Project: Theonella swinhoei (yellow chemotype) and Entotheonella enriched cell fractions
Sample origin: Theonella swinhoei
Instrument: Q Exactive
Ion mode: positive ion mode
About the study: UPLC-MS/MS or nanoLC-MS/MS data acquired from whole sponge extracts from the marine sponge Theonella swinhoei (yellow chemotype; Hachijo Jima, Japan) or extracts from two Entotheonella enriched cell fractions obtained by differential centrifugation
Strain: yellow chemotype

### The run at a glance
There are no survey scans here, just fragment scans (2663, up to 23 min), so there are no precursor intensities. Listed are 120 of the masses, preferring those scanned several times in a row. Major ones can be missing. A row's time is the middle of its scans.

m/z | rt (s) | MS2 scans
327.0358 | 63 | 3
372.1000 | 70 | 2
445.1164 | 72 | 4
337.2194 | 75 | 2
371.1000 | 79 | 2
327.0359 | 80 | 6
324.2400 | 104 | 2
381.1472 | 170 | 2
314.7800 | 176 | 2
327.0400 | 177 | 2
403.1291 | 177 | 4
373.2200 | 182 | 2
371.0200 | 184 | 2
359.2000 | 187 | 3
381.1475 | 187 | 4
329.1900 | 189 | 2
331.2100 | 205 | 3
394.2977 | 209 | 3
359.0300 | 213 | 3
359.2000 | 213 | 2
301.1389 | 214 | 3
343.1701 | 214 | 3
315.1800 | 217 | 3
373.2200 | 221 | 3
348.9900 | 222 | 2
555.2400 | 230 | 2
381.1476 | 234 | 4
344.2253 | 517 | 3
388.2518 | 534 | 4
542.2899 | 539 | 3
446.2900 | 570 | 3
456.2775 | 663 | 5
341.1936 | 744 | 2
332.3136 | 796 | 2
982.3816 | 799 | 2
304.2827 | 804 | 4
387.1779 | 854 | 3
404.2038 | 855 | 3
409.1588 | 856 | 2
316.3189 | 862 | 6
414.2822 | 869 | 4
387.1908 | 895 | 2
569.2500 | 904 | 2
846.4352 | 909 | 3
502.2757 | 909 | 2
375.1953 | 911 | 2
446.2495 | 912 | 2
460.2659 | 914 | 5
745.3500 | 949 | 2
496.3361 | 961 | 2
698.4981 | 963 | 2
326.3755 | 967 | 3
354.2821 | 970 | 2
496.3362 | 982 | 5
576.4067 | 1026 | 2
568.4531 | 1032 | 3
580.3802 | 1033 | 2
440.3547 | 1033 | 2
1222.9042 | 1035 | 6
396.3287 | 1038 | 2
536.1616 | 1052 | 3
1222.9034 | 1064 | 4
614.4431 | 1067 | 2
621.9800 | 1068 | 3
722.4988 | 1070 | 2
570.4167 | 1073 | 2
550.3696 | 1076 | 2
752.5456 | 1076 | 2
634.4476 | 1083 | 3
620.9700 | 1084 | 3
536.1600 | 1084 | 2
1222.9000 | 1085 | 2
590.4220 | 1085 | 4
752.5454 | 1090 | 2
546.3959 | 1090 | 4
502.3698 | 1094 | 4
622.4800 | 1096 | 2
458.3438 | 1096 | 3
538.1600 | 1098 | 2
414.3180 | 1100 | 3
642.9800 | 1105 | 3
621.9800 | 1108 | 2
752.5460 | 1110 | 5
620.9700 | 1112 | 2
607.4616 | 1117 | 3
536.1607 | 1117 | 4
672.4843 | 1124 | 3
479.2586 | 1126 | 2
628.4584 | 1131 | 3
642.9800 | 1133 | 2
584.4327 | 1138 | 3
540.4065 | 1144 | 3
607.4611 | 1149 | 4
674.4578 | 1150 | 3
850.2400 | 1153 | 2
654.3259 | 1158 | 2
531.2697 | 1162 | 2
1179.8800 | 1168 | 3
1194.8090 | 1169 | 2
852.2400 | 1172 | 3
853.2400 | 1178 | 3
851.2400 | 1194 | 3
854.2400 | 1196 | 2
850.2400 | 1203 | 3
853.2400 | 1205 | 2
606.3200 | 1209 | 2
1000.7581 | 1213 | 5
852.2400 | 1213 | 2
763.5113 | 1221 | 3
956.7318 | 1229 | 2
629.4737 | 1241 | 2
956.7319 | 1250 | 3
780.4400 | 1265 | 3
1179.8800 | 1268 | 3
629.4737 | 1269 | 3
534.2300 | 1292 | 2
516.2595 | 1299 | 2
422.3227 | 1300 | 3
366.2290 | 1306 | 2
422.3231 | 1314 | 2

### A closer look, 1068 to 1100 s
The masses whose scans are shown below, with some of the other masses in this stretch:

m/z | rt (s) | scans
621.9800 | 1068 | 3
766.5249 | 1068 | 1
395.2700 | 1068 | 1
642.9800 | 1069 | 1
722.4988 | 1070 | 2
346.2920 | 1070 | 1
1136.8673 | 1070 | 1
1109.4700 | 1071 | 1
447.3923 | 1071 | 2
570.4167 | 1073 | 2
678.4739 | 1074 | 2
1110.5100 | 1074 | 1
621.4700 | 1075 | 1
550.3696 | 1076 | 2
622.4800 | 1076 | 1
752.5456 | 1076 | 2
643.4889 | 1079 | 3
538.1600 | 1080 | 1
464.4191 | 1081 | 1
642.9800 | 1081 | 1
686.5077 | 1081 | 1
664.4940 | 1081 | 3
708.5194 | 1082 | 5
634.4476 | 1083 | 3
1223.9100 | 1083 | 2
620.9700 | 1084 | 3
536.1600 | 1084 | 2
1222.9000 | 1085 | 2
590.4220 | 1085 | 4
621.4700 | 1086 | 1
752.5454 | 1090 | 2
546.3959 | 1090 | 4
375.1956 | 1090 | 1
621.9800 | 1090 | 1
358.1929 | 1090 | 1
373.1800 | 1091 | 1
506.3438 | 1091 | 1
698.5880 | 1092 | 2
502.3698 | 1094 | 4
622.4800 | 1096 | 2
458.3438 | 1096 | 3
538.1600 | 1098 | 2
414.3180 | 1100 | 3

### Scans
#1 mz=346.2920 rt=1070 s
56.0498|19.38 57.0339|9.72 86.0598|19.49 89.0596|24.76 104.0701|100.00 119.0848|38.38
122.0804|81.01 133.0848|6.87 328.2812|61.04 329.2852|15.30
C19H40NO4+; most likely C19H39NO4 as [M+H]+. No structure assigned. Likely class: Fatty Acyls.
Candidates for C19H39NO4 [M+H]+, with the chance of each:
CCCCCCCCCCCCCCC(=O)NC(CO)(CO)CO (17%)
CCCCCCCCCCCCCCC(=O)OCC(N)(CO)CO (in silico) (10%)
[bis(2-hydroxyethyl)amino] pentadecanoate, CCCCCCCCCCCCCCC(=O)ON(CCO)CCO (10%)
something else (63%)
Annotated peaks:
m/z 56.0498 C3H6N+
m/z 57.0339 C3H5O+
m/z 86.0598 C4H8NO+
m/z 104.0701 C4H10NO2+
m/z 119.0848 C9H11+
m/z 122.0804 C4H12NO3+
m/z 328.2812 C19H38NO3+ loss of H2O

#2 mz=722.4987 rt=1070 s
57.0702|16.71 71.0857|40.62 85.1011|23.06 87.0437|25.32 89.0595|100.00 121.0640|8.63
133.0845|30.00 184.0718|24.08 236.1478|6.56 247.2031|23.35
[M+NH4]+ of C37H68O12; a weak lead is CCCCCCCCCc1ccc(OCCOCCOCCOCCOCCOCCOCCOCCOCCOCCOCCO)cc1 or something close to it. Likely class: Phenol ethers.
Candidates for C37H68O12 [M+NH4]+, with the chance of each:
CCCCCCCCCc1ccc(OCCOCCOCCOCCOCCOCCOCCOCCOCCOCCOCCO)cc1 (37%)
CCCCCCC(C)(C)c1ccc(OCCOCCOCCOCCOCCOCCOCCOCCOCCOCCOCCO)cc1 (11%)
CCC(C)CCC(CC)c1ccc(OCCOCCOCCOCCOCCOCCOCCOCCOCCOCCOCCO)cc1 (6%)
something else (46%)
Annotated peaks:
m/z 57.0702 C4H9+
m/z 71.0857 C5H11+
m/z 85.1011 C6H13+
m/z 87.0437 C4H7O2+
m/z 89.0595 C4H9O2+
m/z 121.0640 C8H9O+
m/z 133.0845 C6H13O3+
m/z 236.1478 C10H22NO5+

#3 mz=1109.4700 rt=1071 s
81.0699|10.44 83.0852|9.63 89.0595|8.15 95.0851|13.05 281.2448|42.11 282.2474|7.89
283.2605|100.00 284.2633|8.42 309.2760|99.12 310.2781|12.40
By mass alone: 95.0851 C7H11+, 89.0595 C4H9O2+, 83.0852 C6H11+, 81.0699 C6H9+.

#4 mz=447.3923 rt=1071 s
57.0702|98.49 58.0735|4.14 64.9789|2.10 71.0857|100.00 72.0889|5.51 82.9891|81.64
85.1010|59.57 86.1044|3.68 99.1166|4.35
C26H56O3P+; most likely C26H55O3P as [M+H]+. No structure assigned.
Annotated peaks:
m/z 57.0702 C4H9+
m/z 71.0857 C5H11+
m/z 82.9891 H4O3P+
m/z 85.1010 C6H13+
m/z 99.1166 C7H15+

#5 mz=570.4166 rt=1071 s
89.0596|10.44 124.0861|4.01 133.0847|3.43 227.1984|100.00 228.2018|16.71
[M+NH4]+ of C28H56O10; a weak lead is CCCCCCCCCCCC(=O)OCCOCCOCCOCCOCCOCCOCCOCCO or something close to it. Likely class: Fatty Acyls.
Candidates for C28H56O10 [M+NH4]+, with the chance of each:
CCCCCCCCCCCC(=O)OCCOCCOCCOCCOCCOCCOCCOCCO (45%)
something else (55%)
Annotated peaks:
m/z 89.0596 C4H9O2+
m/z 227.1984 C14H27O2+

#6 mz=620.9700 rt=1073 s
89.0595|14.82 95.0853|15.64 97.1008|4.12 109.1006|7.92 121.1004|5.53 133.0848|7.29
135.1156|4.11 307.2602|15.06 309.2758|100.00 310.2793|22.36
By mass alone: 121.1004 C9H13+, 109.1006 C8H13+, 95.0853 C7H11+, 89.0595 C4H9O2+.

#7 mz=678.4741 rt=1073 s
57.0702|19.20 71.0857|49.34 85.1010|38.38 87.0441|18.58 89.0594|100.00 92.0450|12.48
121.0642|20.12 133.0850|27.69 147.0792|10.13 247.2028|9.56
C35H68NO11+; most likely C35H64O11 as [M+NH4]+. No structure assigned. Likely class: Phenol ethers.
Candidates for C35H64O11 [M+NH4]+, with the chance of each:
CCCCCCCCCc1ccc(OCCOCCOCCOCCOCCOCCOCCOCCOCCOCCO)cc1 (29%)
CCCCCCC(C)(C)c1ccc(OCCOCCOCCOCCOCCOCCOCCOCCOCCOCCO)cc1 (14%)
CC(C)C(C)CC(C)(C)c1ccc(OCCOCCOCCOCCOCCOCCOCCOCCOCCOCCO)cc1 (6%)
CC(C)CCCCCCc1ccc(OCCOCCOCCOCCOCCOCCOCCOCCOCCOCCO)cc1 (3%)
something else (48%)
Annotated peaks:
m/z 57.0702 C4H9+
m/z 71.0857 C5H11+
m/z 85.1010 C6H13+
m/z 87.0441 C4H7O2+
m/z 89.0594 C4H9O2+
m/z 121.0642 C8H9O+
m/z 133.0850 C6H13O3+
m/z 147.0792 C10H11O+

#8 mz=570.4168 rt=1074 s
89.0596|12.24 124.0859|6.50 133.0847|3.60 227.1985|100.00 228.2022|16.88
[M+NH4]+ of C28H56O10; a weak lead is CCCCCCCCCCCC(=O)OCCOCCOCCOCCOCCOCCOCCOCCO or something close to it. Likely class: Fatty Acyls.
Candidates for C28H56O10 [M+NH4]+, with the chance of each:
CCCCCCCCCCCC(=O)OCCOCCOCCOCCOCCOCCOCCOCCO (45%)
something else (55%)
Annotated peaks:
m/z 89.0596 C4H9O2+
m/z 227.1985 C14H27O2+

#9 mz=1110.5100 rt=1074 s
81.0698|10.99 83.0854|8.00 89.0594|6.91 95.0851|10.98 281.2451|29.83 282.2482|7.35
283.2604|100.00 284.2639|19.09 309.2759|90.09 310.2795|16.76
By mass alone: 95.0851 C7H11+, 89.0594 C4H9O2+, 83.0854 C6H11+, 81.0698 C6H9+.

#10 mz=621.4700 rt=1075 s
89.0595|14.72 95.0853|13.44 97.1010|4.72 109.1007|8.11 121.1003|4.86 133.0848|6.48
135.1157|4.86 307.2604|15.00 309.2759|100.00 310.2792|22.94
Tentative composition C33H66NO9+. The selected precursor is its M+1 isotope peak.

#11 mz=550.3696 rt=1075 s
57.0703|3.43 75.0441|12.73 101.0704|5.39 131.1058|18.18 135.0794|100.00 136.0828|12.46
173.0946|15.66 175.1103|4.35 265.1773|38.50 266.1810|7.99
Tentatively CCCCOCCOCC(O)COc1ccc(C(C)(C)c2ccc(OCC(O)COCCCC)cc2)cc1 (C31H48O7, [M+NH4]+). Likely class: Benzene and substituted derivatives.
Candidates for C31H48O7 [M+NH4]+, with the chance of each:
CCCCOCCOCC(O)COc1ccc(C(C)(C)c2ccc(OCC(O)COCCCC)cc2)cc1 (67%)
something else (33%)
Annotated peaks:
m/z 75.0441 C3H7O2+
m/z 131.1058 C7H15O2+
m/z 135.0794 C9H11O+
m/z 173.0946 C12H13O+
m/z 175.1103 C12H15O+
m/z 265.1773 C16H25O3+

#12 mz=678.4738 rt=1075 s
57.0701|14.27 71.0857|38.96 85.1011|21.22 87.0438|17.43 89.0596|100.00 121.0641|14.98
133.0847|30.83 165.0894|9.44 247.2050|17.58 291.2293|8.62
C35H68NO11+; most likely C35H64O11 as [M+NH4]+. No structure assigned. Likely class: Phenol ethers.
Candidates for C35H64O11 [M+NH4]+, with the chance of each:
CCCCCCCCCc1ccc(OCCOCCOCCOCCOCCOCCOCCOCCOCCOCCO)cc1 (29%)
CCCCCCC(C)(C)c1ccc(OCCOCCOCCOCCOCCOCCOCCOCCOCCOCCO)cc1 (14%)
CC(C)C(C)CC(C)(C)c1ccc(OCCOCCOCCOCCOCCOCCOCCOCCOCCOCCO)cc1 (6%)
CC(C)CCCCCCc1ccc(OCCOCCOCCOCCOCCOCCOCCOCCOCCOCCO)cc1 (3%)
something else (48%)
Annotated peaks:
m/z 57.0701 C4H9+
m/z 71.0857 C5H11+
m/z 85.1011 C6H13+
m/z 87.0438 C4H7O2+
m/z 89.0596 C4H9O2+
m/z 121.0641 C8H9O+
m/z 133.0847 C6H13O3+
m/z 165.0894 C10H13O2+
m/z 247.2050 C17H27O+
m/z 291.2293 C19H31O2+

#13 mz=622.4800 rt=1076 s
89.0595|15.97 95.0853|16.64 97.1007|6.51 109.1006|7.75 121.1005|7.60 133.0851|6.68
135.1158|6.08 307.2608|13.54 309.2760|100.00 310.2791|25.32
Tentative formulas, best first: C40H64NO4+ 0.25. By mass alone: 135.1158 C10H15+, 133.0851 C6H13O3+, 121.1005 C9H13+, 109.1006 C8H13+, 97.1007 C7H13+, 95.0853 C7H11+, 89.0595 C4H9O2+.

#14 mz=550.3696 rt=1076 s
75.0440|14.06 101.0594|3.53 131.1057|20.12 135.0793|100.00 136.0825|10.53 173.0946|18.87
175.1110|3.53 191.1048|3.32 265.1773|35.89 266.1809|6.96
Tentatively CCCCOCCOCC(O)COc1ccc(C(C)(C)c2ccc(OCC(O)COCCCC)cc2)cc1 (C31H48O7, [M+NH4]+). Likely class: Benzene and substituted derivatives.
Candidates for C31H48O7 [M+NH4]+, with the chance of each:
CCCCOCCOCC(O)COc1ccc(C(C)(C)c2ccc(OCC(O)COCCCC)cc2)cc1 (67%)
something else (33%)
Annotated peaks:
m/z 75.0440 C3H7O2+
m/z 131.1057 C7H15O2+
m/z 135.0793 C9H11O+
m/z 173.0946 C12H13O+
m/z 265.1773 C16H25O3+

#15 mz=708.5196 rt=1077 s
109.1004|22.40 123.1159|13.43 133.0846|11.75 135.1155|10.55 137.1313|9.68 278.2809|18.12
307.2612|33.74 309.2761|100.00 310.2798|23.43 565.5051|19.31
Tentative composition C37H74NO11+.
Candidates for C37H70O11 [M+NH4]+, with the chance of each:
CCCCCCCCC=CCCCCCCCC(=O)OCCOCCOCCOCCOCCOCCOCCOCCC(=O)OCC (in silico) (14%)
something else (86%)
Annotated peaks:
m/z 109.1004 C8H13+
m/z 123.1159 C9H15+
m/z 135.1155 C10H15+
m/z 137.1313 C10H17+
m/z 307.2612 C20H35O2+
m/z 309.2761 C20H37O2+

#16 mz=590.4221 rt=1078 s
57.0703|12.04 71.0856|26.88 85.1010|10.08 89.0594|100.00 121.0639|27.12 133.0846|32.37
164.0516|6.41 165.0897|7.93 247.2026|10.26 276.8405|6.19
[M+NH4]+ of C31H56O9; a weak lead is CCCCCCCCCc1ccc(OCCOCCOCCOCCOCCOCCOCCOCCO)cc1 or something close to it. Likely class: Phenol ethers.
Candidates for C31H56O9 [M+NH4]+, with the chance of each:
CCCCCCCCCc1ccc(OCCOCCOCCOCCOCCOCCOCCOCCO)cc1 (36%)
CCCCCCC(C)(C)c1ccc(OCCOCCOCCOCCOCCOCCOCCOCCO)cc1 (7%)
CCC(C)CCC(CC)c1ccc(OCCOCCOCCOCCOCCOCCOCCOCCO)cc1 (3%)
something else (54%)
Annotated peaks:
m/z 57.0703 C4H9+
m/z 71.0856 C5H11+
m/z 85.1010 C6H13+
m/z 121.0639 C8H9O+
m/z 165.0897 C10H13O2+

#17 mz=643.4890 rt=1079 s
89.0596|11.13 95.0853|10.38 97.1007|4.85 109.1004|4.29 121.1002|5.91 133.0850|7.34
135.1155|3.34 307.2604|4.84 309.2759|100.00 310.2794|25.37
Tentative formulas, best first: C40H67O6+ 0.77. Top candidate: [M+H]+ of C40H66O6. If C40H67O6+: fragments: 309.2759 C20H37O2+, 307.2604 C20H35O2+, 121.1002 C9H13+, 109.1004 C8H13+, 97.1007 C7H13+, 95.0853 C7H11+.

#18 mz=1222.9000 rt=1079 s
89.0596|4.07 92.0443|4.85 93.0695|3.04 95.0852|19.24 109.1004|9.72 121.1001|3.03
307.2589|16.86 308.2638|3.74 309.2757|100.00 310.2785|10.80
C66H128NO18+; most likely C33H62O9 as [2M+NH4]+. No structure assigned. Another ion of the same compound would help confirm this.
Annotated peaks:
m/z 95.0852 C7H11+
m/z 109.1004 C8H13+
m/z 309.2757 C20H37O2+

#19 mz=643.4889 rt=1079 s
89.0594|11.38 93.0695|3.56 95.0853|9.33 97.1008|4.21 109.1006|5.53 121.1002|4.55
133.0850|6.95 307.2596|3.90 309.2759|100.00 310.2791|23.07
By mass alone: 133.0850 C6H13O3+, 109.1006 C8H13+, 95.0853 C7H11+, 89.0594 C4H9O2+.

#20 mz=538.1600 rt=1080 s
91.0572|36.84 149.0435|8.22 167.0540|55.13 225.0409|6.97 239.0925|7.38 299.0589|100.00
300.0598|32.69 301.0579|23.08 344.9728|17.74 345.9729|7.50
Reads as siloxane background ion.

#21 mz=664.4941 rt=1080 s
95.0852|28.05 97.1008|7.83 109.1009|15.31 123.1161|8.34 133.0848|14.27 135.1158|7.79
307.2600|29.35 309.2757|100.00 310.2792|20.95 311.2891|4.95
C35H70NO10+; most likely C35H66O10 as [M+NH4]+. No structure assigned.
Annotated peaks:
m/z 95.0852 C7H11+
m/z 97.1008 C7H13+
m/z 109.1009 C8H13+
m/z 123.1161 C9H15+
m/z 135.1158 C10H15+
m/z 307.2600 C20H35O2+
m/z 309.2757 C20H37O2+

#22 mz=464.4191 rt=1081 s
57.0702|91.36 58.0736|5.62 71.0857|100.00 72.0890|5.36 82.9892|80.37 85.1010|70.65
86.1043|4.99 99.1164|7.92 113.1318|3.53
Tentative composition C26H59NO3P+. Another ion of the same compound would help confirm this.
Annotated peaks:
m/z 57.0702 C4H9+
m/z 71.0857 C5H11+
m/z 82.9892 H4O3P+
m/z 85.1010 C6H13+
m/z 99.1164 C7H15+

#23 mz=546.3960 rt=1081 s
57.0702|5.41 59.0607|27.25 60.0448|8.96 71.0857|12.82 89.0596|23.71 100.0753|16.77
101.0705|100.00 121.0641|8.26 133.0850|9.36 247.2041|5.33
The ion is C29H56NO8+. Some main peaks are unassigned, so the spectrum may be mixed.

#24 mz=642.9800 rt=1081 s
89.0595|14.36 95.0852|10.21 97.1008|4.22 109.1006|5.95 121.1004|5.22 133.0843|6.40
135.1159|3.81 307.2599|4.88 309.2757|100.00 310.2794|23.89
By mass alone: 121.1004 C9H13+, 109.1006 C8H13+, 95.0852 C7H11+, 89.0595 C4H9O2+.

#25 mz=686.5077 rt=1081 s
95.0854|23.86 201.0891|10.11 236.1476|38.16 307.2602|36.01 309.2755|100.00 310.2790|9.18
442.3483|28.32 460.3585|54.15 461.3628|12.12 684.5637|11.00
Tentative composition C38H73NO7P+. Another ion of the same compound would help confirm this.

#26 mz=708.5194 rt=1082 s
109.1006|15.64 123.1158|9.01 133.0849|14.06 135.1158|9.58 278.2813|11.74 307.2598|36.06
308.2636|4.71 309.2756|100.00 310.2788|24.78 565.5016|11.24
Tentative composition C37H74NO11+.
Candidates for C37H70O11 [M+NH4]+, with the chance of each:
CCCCCCCCC=CCCCCCCCC(=O)OCCOCCOCCOCCOCCOCCOCCOCCC(=O)OCC (in silico) (14%)
something else (86%)
Annotated peaks:
m/z 109.1006 C8H13+
m/z 123.1158 C9H15+
m/z 135.1158 C10H15+
m/z 309.2756 C20H37O2+

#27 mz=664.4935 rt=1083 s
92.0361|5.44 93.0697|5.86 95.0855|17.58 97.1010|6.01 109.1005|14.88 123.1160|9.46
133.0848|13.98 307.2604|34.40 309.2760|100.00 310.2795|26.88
C35H70NO10+; most likely C35H66O10 as [M+NH4]+. No structure assigned.
Annotated peaks:
m/z 93.0697 C7H9+
m/z 95.0855 C7H11+
m/z 97.1010 C7H13+
m/z 109.1005 C8H13+
m/z 123.1160 C9H15+
m/z 307.2604 C20H35O2+
m/z 309.2760 C20H37O2+

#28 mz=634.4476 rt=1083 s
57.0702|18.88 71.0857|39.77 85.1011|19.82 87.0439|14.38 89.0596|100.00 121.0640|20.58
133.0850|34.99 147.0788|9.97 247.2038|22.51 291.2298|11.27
Nonoxynol-9, CCCCCCCCCc1ccc(OCCOCCOCCOCCOCCOCCOCCOCCOCCO)cc1 or a close isomer (C33H60O10, [M+NH4]+).
Candidates for C33H60O10 [M+NH4]+, with the chance of each:
Nonoxynol-9, CCCCCCCCCc1ccc(OCCOCCOCCOCCOCCOCCOCCOCCOCCO)cc1 (47%)
CCCCCCC(C)(C)c1ccc(OCCOCCOCCOCCOCCOCCOCCOCCOCCO)cc1 (8%)
CCC(C)CC(C)(CC)c1ccc(OCCOCCOCCOCCOCCOCCOCCOCCOCCO)cc1 (6%)
CCC(C)CCC(CC)c1ccc(OCCOCCOCCOCCOCCOCCOCCOCCOCCO)cc1 (6%)
something else (33%)
Annotated peaks:
m/z 57.0702 C4H9+
m/z 71.0857 C5H11+
m/z 85.1011 C6H13+
m/z 87.0439 C4H7O2+
m/z 89.0596 C4H9O2+
m/z 121.0640 C8H9O+
m/z 133.0850 C6H13O3+
m/z 147.0788 C10H11O+
m/z 247.2038 C17H27O+
m/z 291.2298 C19H31O2+

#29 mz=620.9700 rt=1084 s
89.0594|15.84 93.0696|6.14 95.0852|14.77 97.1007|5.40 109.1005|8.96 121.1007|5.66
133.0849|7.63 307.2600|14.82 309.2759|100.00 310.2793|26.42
By mass alone: 133.0849 C6H13O3+, 121.1007 C9H13+, 109.1005 C8H13+, 97.1007 C7H13+, 95.0852 C7H11+, 93.0696 C7H9+, 89.0594 C4H9O2+.

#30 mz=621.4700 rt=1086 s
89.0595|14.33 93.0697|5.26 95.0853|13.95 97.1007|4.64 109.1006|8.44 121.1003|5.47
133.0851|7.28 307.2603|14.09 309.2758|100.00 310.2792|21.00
Tentative composition C33H66NO9+. The selected precursor is its M+1 isotope peak.

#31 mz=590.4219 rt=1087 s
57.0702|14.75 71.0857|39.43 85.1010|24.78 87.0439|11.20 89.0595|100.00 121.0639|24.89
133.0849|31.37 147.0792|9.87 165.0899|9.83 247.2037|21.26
[M+NH4]+ of C31H56O9; a weak lead is CCCCCCCCCc1ccc(OCCOCCOCCOCCOCCOCCOCCOCCO)cc1 or something close to it. Likely class: Phenol ethers.
Candidates for C31H56O9 [M+NH4]+, with the chance of each:
CCCCCCCCCc1ccc(OCCOCCOCCOCCOCCOCCOCCOCCO)cc1 (37%)
CCCCCCC(C)(C)c1ccc(OCCOCCOCCOCCOCCOCCOCCOCCO)cc1 (7%)
CCC(C)CCC(CC)c1ccc(OCCOCCOCCOCCOCCOCCOCCOCCO)cc1 (3%)
something else (53%)
Annotated peaks:
m/z 57.0702 C4H9+
m/z 71.0857 C5H11+
m/z 85.1010 C6H13+
m/z 87.0439 C4H7O2+
m/z 121.0639 C8H9O+
m/z 147.0792 C10H11O+
m/z 165.0899 C10H13O2+
m/z 247.2037 C17H27O+

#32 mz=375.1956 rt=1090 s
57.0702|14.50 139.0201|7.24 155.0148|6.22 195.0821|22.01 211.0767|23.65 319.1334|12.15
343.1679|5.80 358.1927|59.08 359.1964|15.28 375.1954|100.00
C22H31O3S+; most likely C22H30O3S as [M+H]+. No structure assigned.
Candidates for C22H30O3S [M+H]+, with the chance of each:
Cc1cc(O)c(C(C)(C)C)cc1S(=O)c1cc(C(C)(C)C)c(O)cc1C (18%)
Cc1cc(S(=O)c2cc(C)c(O)c(C(C)(C)C)c2)cc(C(C)(C)C)c1O (18%)
something else (64%)
Annotated peaks:
m/z 57.0702 C4H9+
m/z 139.0201 C7H7OS+
m/z 155.0148 C7H7O2S+
m/z 195.0821 C11H15OS+ loss of C11H16O2
m/z 211.0767 C11H15O2S+ loss of C11H16O
m/z 319.1334 C18H23O3S+ loss of C4H8
m/z 358.1927 C22H30O2S+•
m/z 375.1954 C22H31O3S+ (precursor)

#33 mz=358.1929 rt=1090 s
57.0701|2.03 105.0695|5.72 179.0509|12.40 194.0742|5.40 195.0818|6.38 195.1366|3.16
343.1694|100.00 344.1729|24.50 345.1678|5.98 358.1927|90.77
Tentative composition C20H28N3OS+. This scan alone may not settle the call.
Annotated peaks:
m/z 105.0695 C8H9+
m/z 179.0509 C10H11OS+ loss of C10H17N3
m/z 194.0742 C9H12N3S+ loss of C11H16O
m/z 195.0818 C11H15OS+ loss of C9H13N3
m/z 343.1694 C19H25N3OS+•
m/z 358.1927 C20H28N3OS+ (precursor)

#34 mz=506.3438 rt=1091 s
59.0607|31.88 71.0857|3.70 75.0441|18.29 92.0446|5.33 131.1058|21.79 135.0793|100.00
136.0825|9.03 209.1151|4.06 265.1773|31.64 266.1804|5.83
C29H48NO6+; most likely C29H44O6 as [M+NH4]+. No structure assigned. Likely class: Benzene and substituted derivatives.
Annotated peaks:
m/z 75.0441 C3H7O2+
m/z 131.1058 C7H15O2+
m/z 135.0793 C9H11O+
m/z 209.1151 C12H17O3+
m/z 265.1773 C16H25O3+

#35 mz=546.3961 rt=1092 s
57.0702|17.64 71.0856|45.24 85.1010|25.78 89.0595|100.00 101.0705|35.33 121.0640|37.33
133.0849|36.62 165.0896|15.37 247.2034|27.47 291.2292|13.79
[M+NH4]+ of C29H52O8; a weak lead is CCCCCCCCCc1ccc(OCCOCCOCCOCCOCCOCCOCCO)cc1 or something close to it. Likely class: Phenol ethers.
Candidates for C29H52O8 [M+NH4]+, with the chance of each:
CCCCCCCCCc1ccc(OCCOCCOCCOCCOCCOCCOCCO)cc1 (36%)
CCCCCCC(C)(C)c1ccc(OCCOCCOCCOCCOCCOCCOCCO)cc1 (6%)
CCC(C)CCC(CC)c1ccc(OCCOCCOCCOCCOCCOCCOCCO)cc1 (5%)
CC(C)CCCCCCc1ccc(OCCOCCOCCOCCOCCOCCOCCO)cc1 (3%)
something else (50%)
Annotated peaks:
m/z 57.0702 C4H9+
m/z 71.0856 C5H11+
m/z 85.1010 C6H13+
m/z 121.0640 C8H9O+
m/z 165.0896 C10H13O2+
m/z 247.2034 C17H27O+
m/z 291.2292 C19H31O2+

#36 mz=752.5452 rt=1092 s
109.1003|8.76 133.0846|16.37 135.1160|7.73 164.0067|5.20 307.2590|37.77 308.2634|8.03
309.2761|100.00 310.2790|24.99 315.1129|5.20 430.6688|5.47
By mass alone: 135.1160 C10H15+, 109.1003 C8H13+.

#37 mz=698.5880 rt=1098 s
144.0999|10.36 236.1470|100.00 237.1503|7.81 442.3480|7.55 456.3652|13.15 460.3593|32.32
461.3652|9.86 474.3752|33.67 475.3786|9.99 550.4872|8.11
[M+H]+ of DGTS 31:0, C41H79NO7 (rule-based lipid annotation). Only the total of carbons and double bonds is known.
Annotated peaks:
m/z 236.1470 C10H22NO5+
m/z 456.3652 C26H50NO5+
m/z 460.3593 C25H50NO6+
m/z 474.3752 C26H52NO6+

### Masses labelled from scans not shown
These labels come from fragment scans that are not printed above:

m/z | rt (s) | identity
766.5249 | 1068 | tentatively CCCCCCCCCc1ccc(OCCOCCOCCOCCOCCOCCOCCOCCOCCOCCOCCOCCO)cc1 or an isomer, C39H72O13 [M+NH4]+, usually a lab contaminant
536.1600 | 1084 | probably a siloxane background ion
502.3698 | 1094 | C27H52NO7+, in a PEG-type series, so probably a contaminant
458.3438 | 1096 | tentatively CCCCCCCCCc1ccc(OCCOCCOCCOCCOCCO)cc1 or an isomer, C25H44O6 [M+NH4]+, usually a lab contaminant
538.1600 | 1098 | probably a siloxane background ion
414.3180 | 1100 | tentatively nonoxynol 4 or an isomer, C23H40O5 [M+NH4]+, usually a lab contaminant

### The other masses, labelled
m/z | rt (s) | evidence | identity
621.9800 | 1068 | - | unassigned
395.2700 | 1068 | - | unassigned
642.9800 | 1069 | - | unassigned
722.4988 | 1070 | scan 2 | tentatively CCCCCCCCCc1ccc(OCCOCCOCCOCCOCCOCCOCCOCCOCCOCCOCCO)cc1 or an isomer, C37H68O12 [M+NH4]+, usually a lab contaminant
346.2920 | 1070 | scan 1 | probably C19H39NO4 [M+H]+
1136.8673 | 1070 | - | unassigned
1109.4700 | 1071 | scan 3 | unassigned
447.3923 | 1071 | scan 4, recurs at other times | probably C26H55O3P [M+H]+ (perhaps background, or a peak's tail)
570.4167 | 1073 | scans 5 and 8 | tentatively CCCCCCCCCCCC(=O)OCCOCCOCCOCCOCCOCCOCCOCCO or an isomer, C28H56O10 [M+NH4]+, usually a lab contaminant
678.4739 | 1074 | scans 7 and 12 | probably C35H64O11 [M+NH4]+, in a PEG-type series, so probably a contaminant
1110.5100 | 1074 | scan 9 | unassigned
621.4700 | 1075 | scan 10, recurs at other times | perhaps an isotope peak of C33H66NO9+ (perhaps background, or a peak's tail)
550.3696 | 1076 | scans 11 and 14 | tentatively CCCCOCCOCC(O)COc1ccc(C(C)(C)c2ccc(OCC(O)COCCCC)cc2)cc1, C31H48O7 [M+NH4]+, usually a lab contaminant
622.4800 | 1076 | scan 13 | unassigned
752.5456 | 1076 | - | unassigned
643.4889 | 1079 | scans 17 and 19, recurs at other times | unassigned (perhaps background, or a peak's tail)
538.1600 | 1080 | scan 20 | probably a siloxane background ion
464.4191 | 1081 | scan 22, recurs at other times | tentatively C26H59NO3P+ (perhaps background, or a peak's tail)
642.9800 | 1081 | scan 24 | unassigned
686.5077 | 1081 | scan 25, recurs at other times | tentatively C38H73NO7P+ (perhaps background, or a peak's tail)
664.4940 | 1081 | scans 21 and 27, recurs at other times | probably C35H66O10 [M+NH4]+ (perhaps background, or a peak's tail)
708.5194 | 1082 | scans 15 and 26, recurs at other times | tentatively C37H74NO11+ (perhaps background, or a peak's tail)
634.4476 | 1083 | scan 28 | Nonoxynol-9 or an isomer, C33H60O10 [M+NH4]+, usually a lab contaminant
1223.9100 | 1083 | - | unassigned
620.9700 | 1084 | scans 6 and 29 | unassigned
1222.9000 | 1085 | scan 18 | probably C33H62O9 [2M+NH4]+
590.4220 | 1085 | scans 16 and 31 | tentatively CCCCCCCCCc1ccc(OCCOCCOCCOCCOCCOCCOCCOCCO)cc1 or an isomer, C31H56O9 [M+NH4]+, usually a lab contaminant
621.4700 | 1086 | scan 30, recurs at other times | perhaps an isotope peak of C33H66NO9+ (perhaps background, or a peak's tail)
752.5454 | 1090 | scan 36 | unassigned
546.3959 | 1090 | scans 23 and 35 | tentatively CCCCCCCCCc1ccc(OCCOCCOCCOCCOCCOCCOCCO)cc1 or an isomer, C29H52O8 [M+NH4]+, usually a lab contaminant
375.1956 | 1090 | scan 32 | probably C22H30O3S [M+H]+
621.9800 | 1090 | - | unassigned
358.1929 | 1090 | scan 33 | tentatively C20H28N3OS+
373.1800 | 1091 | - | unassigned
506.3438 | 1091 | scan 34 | probably C29H44O6 [M+NH4]+
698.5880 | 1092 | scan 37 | DGTS 31:0, C41H79NO7 [M+H]+
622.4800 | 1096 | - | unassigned